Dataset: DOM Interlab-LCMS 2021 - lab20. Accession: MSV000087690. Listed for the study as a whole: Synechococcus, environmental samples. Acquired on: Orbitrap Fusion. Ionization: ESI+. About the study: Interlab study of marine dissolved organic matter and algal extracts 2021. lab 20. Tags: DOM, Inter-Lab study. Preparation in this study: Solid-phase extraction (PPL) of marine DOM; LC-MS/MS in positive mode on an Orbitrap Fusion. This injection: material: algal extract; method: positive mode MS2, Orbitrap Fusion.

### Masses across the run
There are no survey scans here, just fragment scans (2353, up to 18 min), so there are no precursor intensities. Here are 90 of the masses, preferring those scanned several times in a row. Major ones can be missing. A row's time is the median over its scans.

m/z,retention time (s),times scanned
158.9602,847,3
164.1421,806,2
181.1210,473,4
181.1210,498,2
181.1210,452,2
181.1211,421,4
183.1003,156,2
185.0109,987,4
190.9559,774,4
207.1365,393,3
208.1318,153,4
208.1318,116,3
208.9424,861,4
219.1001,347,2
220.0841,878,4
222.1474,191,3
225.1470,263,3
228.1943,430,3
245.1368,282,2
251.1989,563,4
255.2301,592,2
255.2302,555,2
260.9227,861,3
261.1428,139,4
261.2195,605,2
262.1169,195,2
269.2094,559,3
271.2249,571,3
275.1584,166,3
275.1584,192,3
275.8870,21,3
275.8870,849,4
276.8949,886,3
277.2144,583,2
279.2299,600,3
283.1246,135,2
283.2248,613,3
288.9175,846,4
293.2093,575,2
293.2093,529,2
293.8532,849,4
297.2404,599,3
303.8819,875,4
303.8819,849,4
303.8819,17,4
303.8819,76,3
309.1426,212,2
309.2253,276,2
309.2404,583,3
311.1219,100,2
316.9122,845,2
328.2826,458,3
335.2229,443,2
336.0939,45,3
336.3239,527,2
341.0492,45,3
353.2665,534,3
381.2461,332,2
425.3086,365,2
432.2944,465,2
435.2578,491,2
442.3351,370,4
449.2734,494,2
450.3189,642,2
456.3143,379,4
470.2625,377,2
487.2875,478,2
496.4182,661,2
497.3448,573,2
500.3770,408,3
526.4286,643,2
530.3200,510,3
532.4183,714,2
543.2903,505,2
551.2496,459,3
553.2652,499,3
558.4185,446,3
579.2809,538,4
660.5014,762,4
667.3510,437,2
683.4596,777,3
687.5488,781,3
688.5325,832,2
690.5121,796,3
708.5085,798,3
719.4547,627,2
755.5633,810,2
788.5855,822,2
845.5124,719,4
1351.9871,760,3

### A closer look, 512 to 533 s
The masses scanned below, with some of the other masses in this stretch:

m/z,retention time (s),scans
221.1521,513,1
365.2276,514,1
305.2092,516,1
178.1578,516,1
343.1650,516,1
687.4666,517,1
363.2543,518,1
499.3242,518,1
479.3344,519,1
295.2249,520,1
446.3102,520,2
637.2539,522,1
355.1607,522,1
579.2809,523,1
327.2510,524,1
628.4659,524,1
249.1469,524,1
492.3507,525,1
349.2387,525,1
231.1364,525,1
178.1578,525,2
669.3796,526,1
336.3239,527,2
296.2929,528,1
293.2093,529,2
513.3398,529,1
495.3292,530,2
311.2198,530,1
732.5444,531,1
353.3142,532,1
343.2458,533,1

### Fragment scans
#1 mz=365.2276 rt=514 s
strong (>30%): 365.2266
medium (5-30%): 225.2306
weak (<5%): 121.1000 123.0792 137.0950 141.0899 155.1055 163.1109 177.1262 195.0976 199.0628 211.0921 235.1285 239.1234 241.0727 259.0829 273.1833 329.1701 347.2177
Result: Mass differences fit H2O to 347.2177. Small ions: 155.1055 C9H15O2+, 123.0792 C8H11O+, 121.1000 C9H13+. No confident formula. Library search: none.

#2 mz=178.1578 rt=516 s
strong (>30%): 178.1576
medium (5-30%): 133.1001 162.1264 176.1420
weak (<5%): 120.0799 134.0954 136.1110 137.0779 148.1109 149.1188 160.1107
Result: Ion C12H20N+, likely [M+H]+ of C12H19N; structure open. Class: Benzene and substituted derivatives.
Peaks: 178.1576: precursor | 162.1264: C11H16N+ (loss of CH4) | 148.1109: C10H14N+ (loss of C2H6) | 136.1110: C9H14N+ (loss of C3H6) | 134.0954: C9H12N+ (loss of C3H8) | 133.1001: C10H13+ (loss of C2H7N) | 120.0799: C8H10N+ (loss of C4H10)
Possible structures for C12H19N [M+H]+ (probability): 2,6-Diisopropylaniline, CC(C)c1cccc(C(C)C)c1N: 31% | other: 69%

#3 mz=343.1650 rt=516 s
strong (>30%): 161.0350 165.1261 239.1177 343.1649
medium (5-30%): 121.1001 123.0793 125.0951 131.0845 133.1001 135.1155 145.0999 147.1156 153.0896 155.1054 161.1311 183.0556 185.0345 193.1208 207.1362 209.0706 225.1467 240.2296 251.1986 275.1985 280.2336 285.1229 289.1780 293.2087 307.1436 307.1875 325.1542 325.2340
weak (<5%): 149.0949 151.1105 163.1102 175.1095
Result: Tentative composition C19H28KO3+. Another ion of the same compound would help confirm this.
Peaks: 343.1649: precursor | 325.1542: C19H26KO2+ (loss of H2O) | 307.1436: C19H24KO+ (loss of 2 H2O) | 289.1780: C18H25O3+ (loss of CH3K) | 285.1229: C16H22KO2+ (loss of C3H6O) | 275.1985: C18H27O2+ (loss of CHKO) | 251.1986: C16H27O2+ (loss of C3HKO) | 239.1177: C15H20K+ | 225.1467: C13H21O3+ | 209.0706: C13H14K+ | 207.1362: C13H19O2+ | 193.1208: C12H17O2+ | 185.0345: C10H10KO+ | 183.0556: C11H12K+ | 175.1095: C12H15O+ | 165.1261: C11H17O+ | 163.1102: C11H15O+ | 161.1311: C12H17+ | 161.0350: C8H10KO+ | 155.1054: C9H15O2+ | 153.0896: C9H13O2+ | 151.1105: C10H15O+ | 149.0949: C10H13O+ | 147.1156: C11H15+ | 145.0999: C11H13+ | 135.1155: C10H15+ | 133.1001: C10H13+ | 131.0845: C10H11+ | 125.0951: C8H13O+ | 123.0793: C8H11O+ | 121.1001: C9H13+

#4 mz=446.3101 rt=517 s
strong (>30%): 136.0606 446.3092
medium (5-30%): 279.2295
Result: Tentative composition C24H40N5O3+.
Peaks: 446.3092: precursor | 279.2295: C18H31O2+ | 136.0606: C5H6N5+
Possible structures for C24H39N5O3 [M+H]+ (probability): COC(=O)CCCCCCCCCCCCCCCCC(=O)Nc1ncnc2nc[nH]c12 (in silico): 11% | other: 89%

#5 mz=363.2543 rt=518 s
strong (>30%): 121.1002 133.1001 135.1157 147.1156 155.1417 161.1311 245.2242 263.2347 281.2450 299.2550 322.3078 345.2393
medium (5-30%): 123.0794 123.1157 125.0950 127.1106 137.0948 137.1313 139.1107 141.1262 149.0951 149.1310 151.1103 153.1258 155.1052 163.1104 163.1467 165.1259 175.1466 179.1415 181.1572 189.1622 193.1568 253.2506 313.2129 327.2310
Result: Small ions: 163.1467 C12H19+, 163.1104 C11H15O+, 161.1311 C12H17+, 155.1417 C10H19O+, 155.1052 C9H15O2+, 153.1258 C10H17O+, 151.1103 C10H15O+, 149.1310 C11H17+, 149.0951 C10H13O+, 147.1156 C11H15+, 141.1262 C9H17O+, 139.1107 C9H15O+, 137.1313 C10H17+, 137.0948 C9H13O+, 135.1157 C10H15+, 133.1001 C10H13+, 127.1106 C8H15O+, 125.0950 C8H13O+, 123.1157 C9H15+, 123.0794 C8H11O+, 121.1002 C9H13+. No confident formula. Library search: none.

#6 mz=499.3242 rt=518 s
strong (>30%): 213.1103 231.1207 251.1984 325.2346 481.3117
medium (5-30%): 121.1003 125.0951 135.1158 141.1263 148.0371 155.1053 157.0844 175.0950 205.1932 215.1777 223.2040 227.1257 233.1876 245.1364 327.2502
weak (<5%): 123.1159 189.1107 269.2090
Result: Ranked ion formulas (unconfirmed): C27H47O8+, score 0.68. If C27H47O8+: fragments: 481.3117 C27H45O7+, 327.2502 C19H35O4+, 325.2346 C19H33O4+, 269.2090 C16H29O3+, 251.1984 C16H27O2+, 245.1364 C12H21O5+, 233.1876 C16H25O+, 231.1207 C11H19O5+, 227.1257 C12H19O4+, 223.2040 C15H27O+, 215.1777 C16H23+, 213.1103 C11H17O4+, 205.1932 C15H25+, 189.1107 C9H17O4+, 175.0950 C8H15O4+, 157.0844 C8H13O3+, 155.1053 C9H15O2+, 141.1263 C9H17O+, 135.1158 C10H15+, 125.0951 C8H13O+, 123.1159 C9H15+, 121.1003 C9H13+. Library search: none.

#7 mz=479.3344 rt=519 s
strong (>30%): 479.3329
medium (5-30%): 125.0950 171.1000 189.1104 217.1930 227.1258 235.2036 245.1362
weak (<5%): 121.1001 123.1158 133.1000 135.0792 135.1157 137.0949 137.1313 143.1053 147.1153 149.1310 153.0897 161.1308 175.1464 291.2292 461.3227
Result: Ranked ion formulas (unconfirmed): C28H47O6+, score 0.88. If C28H47O6+: fragments: 461.3227 C28H45O5+, 291.2292 C19H31O2+, 245.1362 C12H21O5+, 235.2036 C16H27O+, 227.1258 C12H19O4+, 217.1930 C16H25+, 189.1104 C9H17O4+, 175.1464 C13H19+, 171.1000 C9H15O3+, 161.1308 C12H17+, 153.0897 C9H13O2+, 149.1310 C11H17+, 147.1153 C11H15+, 143.1053 C8H15O2+, 137.1313 C10H17+, 137.0949 C9H13O+, 135.1157 C10H15+, 135.0792 C9H11O+, 133.1000 C10H13+, 125.0950 C8H13O+, 123.1158 C9H15+, 121.1001 C9H13+. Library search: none.

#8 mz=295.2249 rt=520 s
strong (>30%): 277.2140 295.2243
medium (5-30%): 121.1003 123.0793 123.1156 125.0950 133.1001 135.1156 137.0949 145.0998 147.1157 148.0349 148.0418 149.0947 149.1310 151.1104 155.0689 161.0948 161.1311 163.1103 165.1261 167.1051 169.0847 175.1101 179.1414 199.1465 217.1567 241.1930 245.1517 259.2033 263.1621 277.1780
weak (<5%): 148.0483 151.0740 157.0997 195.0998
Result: Composition C18H31O3+; not identified further.
Peaks: 295.2243: precursor | 277.2140: C18H29O2+ (loss of H2O) | 259.2033: C18H27O+ (loss of 2 H2O) | 241.1930: C18H25+ (loss of 3 H2O) | 217.1567: C15H21O+ | 199.1465: C15H19+ | 195.0998: C11H15O3+ | 179.1414: C12H19O+ | 169.0847: C9H13O3+ | 167.1051: C10H15O2+ | 165.1261: C11H17O+ | 163.1103: C11H15O+ | 161.1311: C12H17+ | 161.0948: C11H13O+ | 157.0997: C12H13+ | 155.0689: C8H11O3+ | 151.1104: C10H15O+ | 151.0740: C9H11O2+ | 149.1310: C11H17+ | 149.0947: C10H13O+ | 147.1157: C11H15+ | 145.0998: C11H13+ | 137.0949: C9H13O+ | 135.1156: C10H15+ | 133.1001: C10H13+ | 125.0950: C8H13O+ | 123.1156: C9H15+ | 123.0793: C8H11O+ | 121.1003: C9H13+

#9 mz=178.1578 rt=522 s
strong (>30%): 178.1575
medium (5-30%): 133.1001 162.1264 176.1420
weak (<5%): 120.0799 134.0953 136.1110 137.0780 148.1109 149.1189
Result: Ion C12H20N+, likely [M+H]+ of C12H19N; structure open. Class: Benzene and substituted derivatives.
Peaks: 178.1575: precursor | 162.1264: C11H16N+ (loss of CH4) | 148.1109: C10H14N+ (loss of C2H6) | 136.1110: C9H14N+ (loss of C3H6) | 134.0953: C9H12N+ (loss of C3H8) | 133.1001: C10H13+ (loss of C2H7N) | 120.0799: C8H10N+ (loss of C4H10)
Possible structures for C12H19N [M+H]+ (probability): 2,6-Diisopropylaniline, CC(C)c1cccc(C(C)C)c1N: 31% | other: 69%

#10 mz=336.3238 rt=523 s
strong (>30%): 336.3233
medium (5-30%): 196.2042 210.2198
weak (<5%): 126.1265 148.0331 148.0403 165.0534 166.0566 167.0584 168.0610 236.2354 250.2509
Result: Composition C22H42NO+; not identified further.
Peaks: 336.3233: precursor | 250.2509: C17H32N+ (loss of C5H10O) | 236.2354: C16H30N+ | 210.2198: C14H28N+ | 196.2042: C13H26N+ | 126.1265: C8H16N+

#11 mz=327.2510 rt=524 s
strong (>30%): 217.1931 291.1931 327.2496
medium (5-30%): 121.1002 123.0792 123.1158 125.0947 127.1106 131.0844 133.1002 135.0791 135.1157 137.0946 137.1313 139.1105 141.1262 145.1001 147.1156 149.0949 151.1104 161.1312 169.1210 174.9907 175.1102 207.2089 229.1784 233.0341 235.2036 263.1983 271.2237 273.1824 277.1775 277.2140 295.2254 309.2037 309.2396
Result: A weak lead: MG 16:2, C19H34O4, [M+H]+.
Peaks: 327.2496: precursor | 309.2396: C19H33O3+ (loss of H2O) | 277.2140: C18H29O2+ | 271.2237: C16H31O3+ (loss of C3H4O) | 263.1983: C17H27O2+ | 235.2036: C16H27O+ (loss of C3H8O3) | 229.1784: C13H25O3+ (loss of C6H10O) | 217.1931: C16H25+ | 207.2089: C15H27+ | 175.1102: C12H15O+ | 169.1210: C10H17O2+ | 161.1312: C12H17+ | 151.1104: C10H15O+ | 149.0949: C10H13O+ | 147.1156: C11H15+ | 145.1001: C11H13+ | 141.1262: C9H17O+ | 139.1105: C9H15O+ | 137.1313: C10H17+ | 137.0946: C9H13O+ | 135.1157: C10H15+ | 135.0791: C9H11O+ | 133.1002: C10H13+ | 131.0844: C10H11+ | 127.1106: C8H15O+ | 125.0947: C8H13O+ | 123.1158: C9H15+ | 123.0792: C8H11O+ | 121.1002: C9H13+

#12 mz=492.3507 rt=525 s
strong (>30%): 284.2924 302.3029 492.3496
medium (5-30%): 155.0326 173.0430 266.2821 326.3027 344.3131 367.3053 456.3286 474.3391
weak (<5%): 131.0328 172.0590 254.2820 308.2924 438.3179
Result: Mass differences fit H2O to 474.3391, 2 H2O to 456.3286. Ranked ion formulas (unconfirmed): C25H50NO8+, score 0.85. Top candidate: [M+H]+ of C25H49NO8. If C25H50NO8+: fragment formulas: 474.3391 C25H48NO7+, 456.3286 C25H46NO6+, 438.3179 C25H44NO5+, 344.3131 C20H42NO3+, 326.3027 C20H40NO2+, 308.2924 C20H38NO+, 302.3029 C18H40NO2+, 284.2924 C18H38NO+, 266.2821 C18H36N+, 254.2820 C17H36N+, 173.0430 C7H9O5+, 172.0590 C7H10NO4+, 155.0326 C7H7O4+, 131.0328 C5H7O4+. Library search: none.

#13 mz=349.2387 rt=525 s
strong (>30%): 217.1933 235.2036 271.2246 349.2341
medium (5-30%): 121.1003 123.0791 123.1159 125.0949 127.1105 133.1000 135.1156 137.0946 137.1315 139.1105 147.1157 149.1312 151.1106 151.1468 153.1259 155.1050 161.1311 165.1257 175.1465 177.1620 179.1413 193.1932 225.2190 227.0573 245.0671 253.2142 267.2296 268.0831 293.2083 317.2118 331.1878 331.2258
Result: Ranked ion formulas (unconfirmed): C18H37O4S+, score 0.89. Top candidate: [M+H]+ of C18H36O4S. If C18H37O4S+: fragments: 317.2118 C17H33O3S+, 271.2246 C16H31O3+, 267.2296 C17H31O2+, 253.2142 C16H29O2+, 235.2036 C16H27O+, 225.2190 C15H29O+, 217.1933 C16H25+, 193.1932 C14H25+, 179.1413 C12H19O+, 177.1620 C13H21+, 175.1465 C13H19+, 165.1257 C11H17O+, 161.1311 C12H17+, 155.1050 C9H15O2+, 153.1259 C10H17O+, 151.1468 C11H19+, 151.1106 C10H15O+, 149.1312 C11H17+, 147.1157 C11H15+, 139.1105 C9H15O+, 137.1315 C10H17+, 137.0946 C9H13O+, 135.1156 C10H15+, 133.1000 C10H13+, 127.1105 C8H15O+, 125.0949 C8H13O+, 123.1159 C9H15+, 123.0791 C8H11O+, 121.1003 C9H13+. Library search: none.

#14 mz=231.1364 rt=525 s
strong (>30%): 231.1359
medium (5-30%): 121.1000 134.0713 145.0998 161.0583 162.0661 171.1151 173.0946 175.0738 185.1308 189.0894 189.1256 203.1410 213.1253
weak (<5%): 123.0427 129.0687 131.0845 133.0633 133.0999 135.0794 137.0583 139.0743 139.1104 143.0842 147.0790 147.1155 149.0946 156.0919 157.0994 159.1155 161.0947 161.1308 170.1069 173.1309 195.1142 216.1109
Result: Composition C15H19O2+; not identified further.
Peaks: 231.1359: precursor | 213.1253: C15H17O+ (loss of H2O) | 203.1410: C14H19O+ (loss of CO) | 195.1142: C15H15+ (loss of 2 H2O) | 189.1256: C13H17O+ (loss of C2H2O) | 189.0894: C12H13O2+ (loss of C3H6) | 185.1308: C14H17+ (loss of CH2O2) | 175.0738: C11H11O2+ (loss of C4H8) | 173.1309: C13H17+ (loss of C2H2O2) | 173.0946: C12H13O+ (loss of C3H6O) | 171.1151: C13H15+ (loss of C2H4O2) | 170.1069: C13H14+• | 162.0661: C10H10O2+• | 161.1308: C12H17+ (loss of C3H2O2) | 161.0947: C11H13O+ (loss of C4H6O) | 161.0583: C10H9O2+ (loss of C5H10) | 159.1155: C12H15+ (loss of C3H4O2) | 157.0994: C12H13+ (loss of C3H6O2) | 156.0919: C12H12+• | 149.0946: C10H13O+ (loss of C5H6O) | 147.1155: C11H15+ (loss of C4H4O2) | 147.0790: C10H11O+ (loss of C5H8O) | 145.0998: C11H13+ (loss of C4H6O2) | 143.0842: C11H11+ (loss of C4H8O2) | 139.1104: C9H15O+ (loss of C6H4O) | 139.0743: C8H11O2+ (loss of C7H8) | 137.0583: C8H9O2+ (loss of C7H10) | 135.0794: C9H11O+ (loss of C6H8O) | 134.0713: C9H10O+• | 133.0999: C10H13+ (loss of C5H6O2) | 133.0633: C9H9O+ (loss of C6H10O) | 131.0845: C10H11+ | 129.0687: C10H9+ | 123.0427: C7H7O2+ | 121.1000: C9H13+

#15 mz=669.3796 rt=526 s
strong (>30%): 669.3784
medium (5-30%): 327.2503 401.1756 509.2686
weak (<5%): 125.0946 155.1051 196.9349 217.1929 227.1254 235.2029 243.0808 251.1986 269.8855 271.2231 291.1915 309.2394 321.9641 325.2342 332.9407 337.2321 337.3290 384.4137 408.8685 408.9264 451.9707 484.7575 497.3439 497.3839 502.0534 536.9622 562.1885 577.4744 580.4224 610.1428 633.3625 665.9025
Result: Small ions: 155.1051 C9H15O2+, 125.0946 C8H13O+. No confident formula. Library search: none.

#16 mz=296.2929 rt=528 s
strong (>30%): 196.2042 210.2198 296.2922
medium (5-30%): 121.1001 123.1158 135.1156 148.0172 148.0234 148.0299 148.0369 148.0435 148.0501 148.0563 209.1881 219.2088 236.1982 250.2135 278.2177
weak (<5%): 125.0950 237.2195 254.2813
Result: Tentative composition C19H38NO+.
Peaks: 296.2922: precursor | 254.2813: C17H36N+ (loss of C2H2O) | 237.2195: C16H29O+ (loss of C3H9N) | 219.2088: C16H27+ | 210.2198: C14H28N+ (loss of C5H10O) | 209.1881: C14H25O+ (loss of C5H13N) | 196.2042: C13H26N+ | 135.1156: C10H15+ | 125.0950: C8H13O+ | 123.1158: C9H15+ | 121.1001: C9H13+

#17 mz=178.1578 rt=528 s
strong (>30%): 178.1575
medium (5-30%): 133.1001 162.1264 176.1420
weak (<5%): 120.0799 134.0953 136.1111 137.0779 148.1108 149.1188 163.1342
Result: Ion C12H20N+, likely [M+H]+ of C12H19N; structure open. Class: Benzene and substituted derivatives.
Peaks: 178.1575: precursor | 162.1264: C11H16N+ (loss of CH4) | 148.1108: C10H14N+ (loss of C2H6) | 136.1111: C9H14N+ (loss of C3H6) | 134.0953: C9H12N+ (loss of C3H8) | 133.1001: C10H13+ (loss of C2H7N) | 120.0799: C8H10N+ (loss of C4H10)
Possible structures for C12H19N [M+H]+ (probability): 2,6-Diisopropylaniline, CC(C)c1cccc(C(C)C)c1N: 31% | other: 69%

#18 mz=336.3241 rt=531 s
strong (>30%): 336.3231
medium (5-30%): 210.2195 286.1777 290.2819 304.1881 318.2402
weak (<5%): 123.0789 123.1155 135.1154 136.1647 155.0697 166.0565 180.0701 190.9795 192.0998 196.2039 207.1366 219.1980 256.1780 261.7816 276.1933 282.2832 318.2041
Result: Composition C22H42NO+; not identified further. A better scan would help confirm this.

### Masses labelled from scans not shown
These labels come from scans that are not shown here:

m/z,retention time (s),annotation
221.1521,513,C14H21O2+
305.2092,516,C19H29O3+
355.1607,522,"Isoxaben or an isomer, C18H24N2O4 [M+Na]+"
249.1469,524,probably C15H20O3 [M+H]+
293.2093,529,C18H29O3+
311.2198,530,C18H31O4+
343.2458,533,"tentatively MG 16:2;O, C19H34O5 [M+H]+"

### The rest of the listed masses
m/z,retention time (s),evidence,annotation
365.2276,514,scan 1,no label
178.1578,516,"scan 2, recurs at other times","probably C12H19N [M+H]+ (perhaps background, or a peak's tail)"
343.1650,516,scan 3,tentatively C19H28KO3+
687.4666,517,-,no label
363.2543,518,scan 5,no label
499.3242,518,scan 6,no label
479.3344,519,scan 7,no label
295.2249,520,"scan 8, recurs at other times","C18H31O3+ (perhaps background, or a peak's tail)"
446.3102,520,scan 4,tentatively C24H40N5O3+
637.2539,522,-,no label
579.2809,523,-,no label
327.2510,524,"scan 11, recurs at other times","tentatively MG 16:2, C19H34O4 [M+H]+ (perhaps background, or a peak's tail)"
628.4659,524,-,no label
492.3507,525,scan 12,no label
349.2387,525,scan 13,no label
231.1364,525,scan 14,C15H19O2+
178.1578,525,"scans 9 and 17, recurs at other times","probably C12H19N [M+H]+ (perhaps background, or a peak's tail)"
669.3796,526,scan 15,no label
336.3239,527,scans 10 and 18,C22H42NO+
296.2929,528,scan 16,tentatively C19H38NO+
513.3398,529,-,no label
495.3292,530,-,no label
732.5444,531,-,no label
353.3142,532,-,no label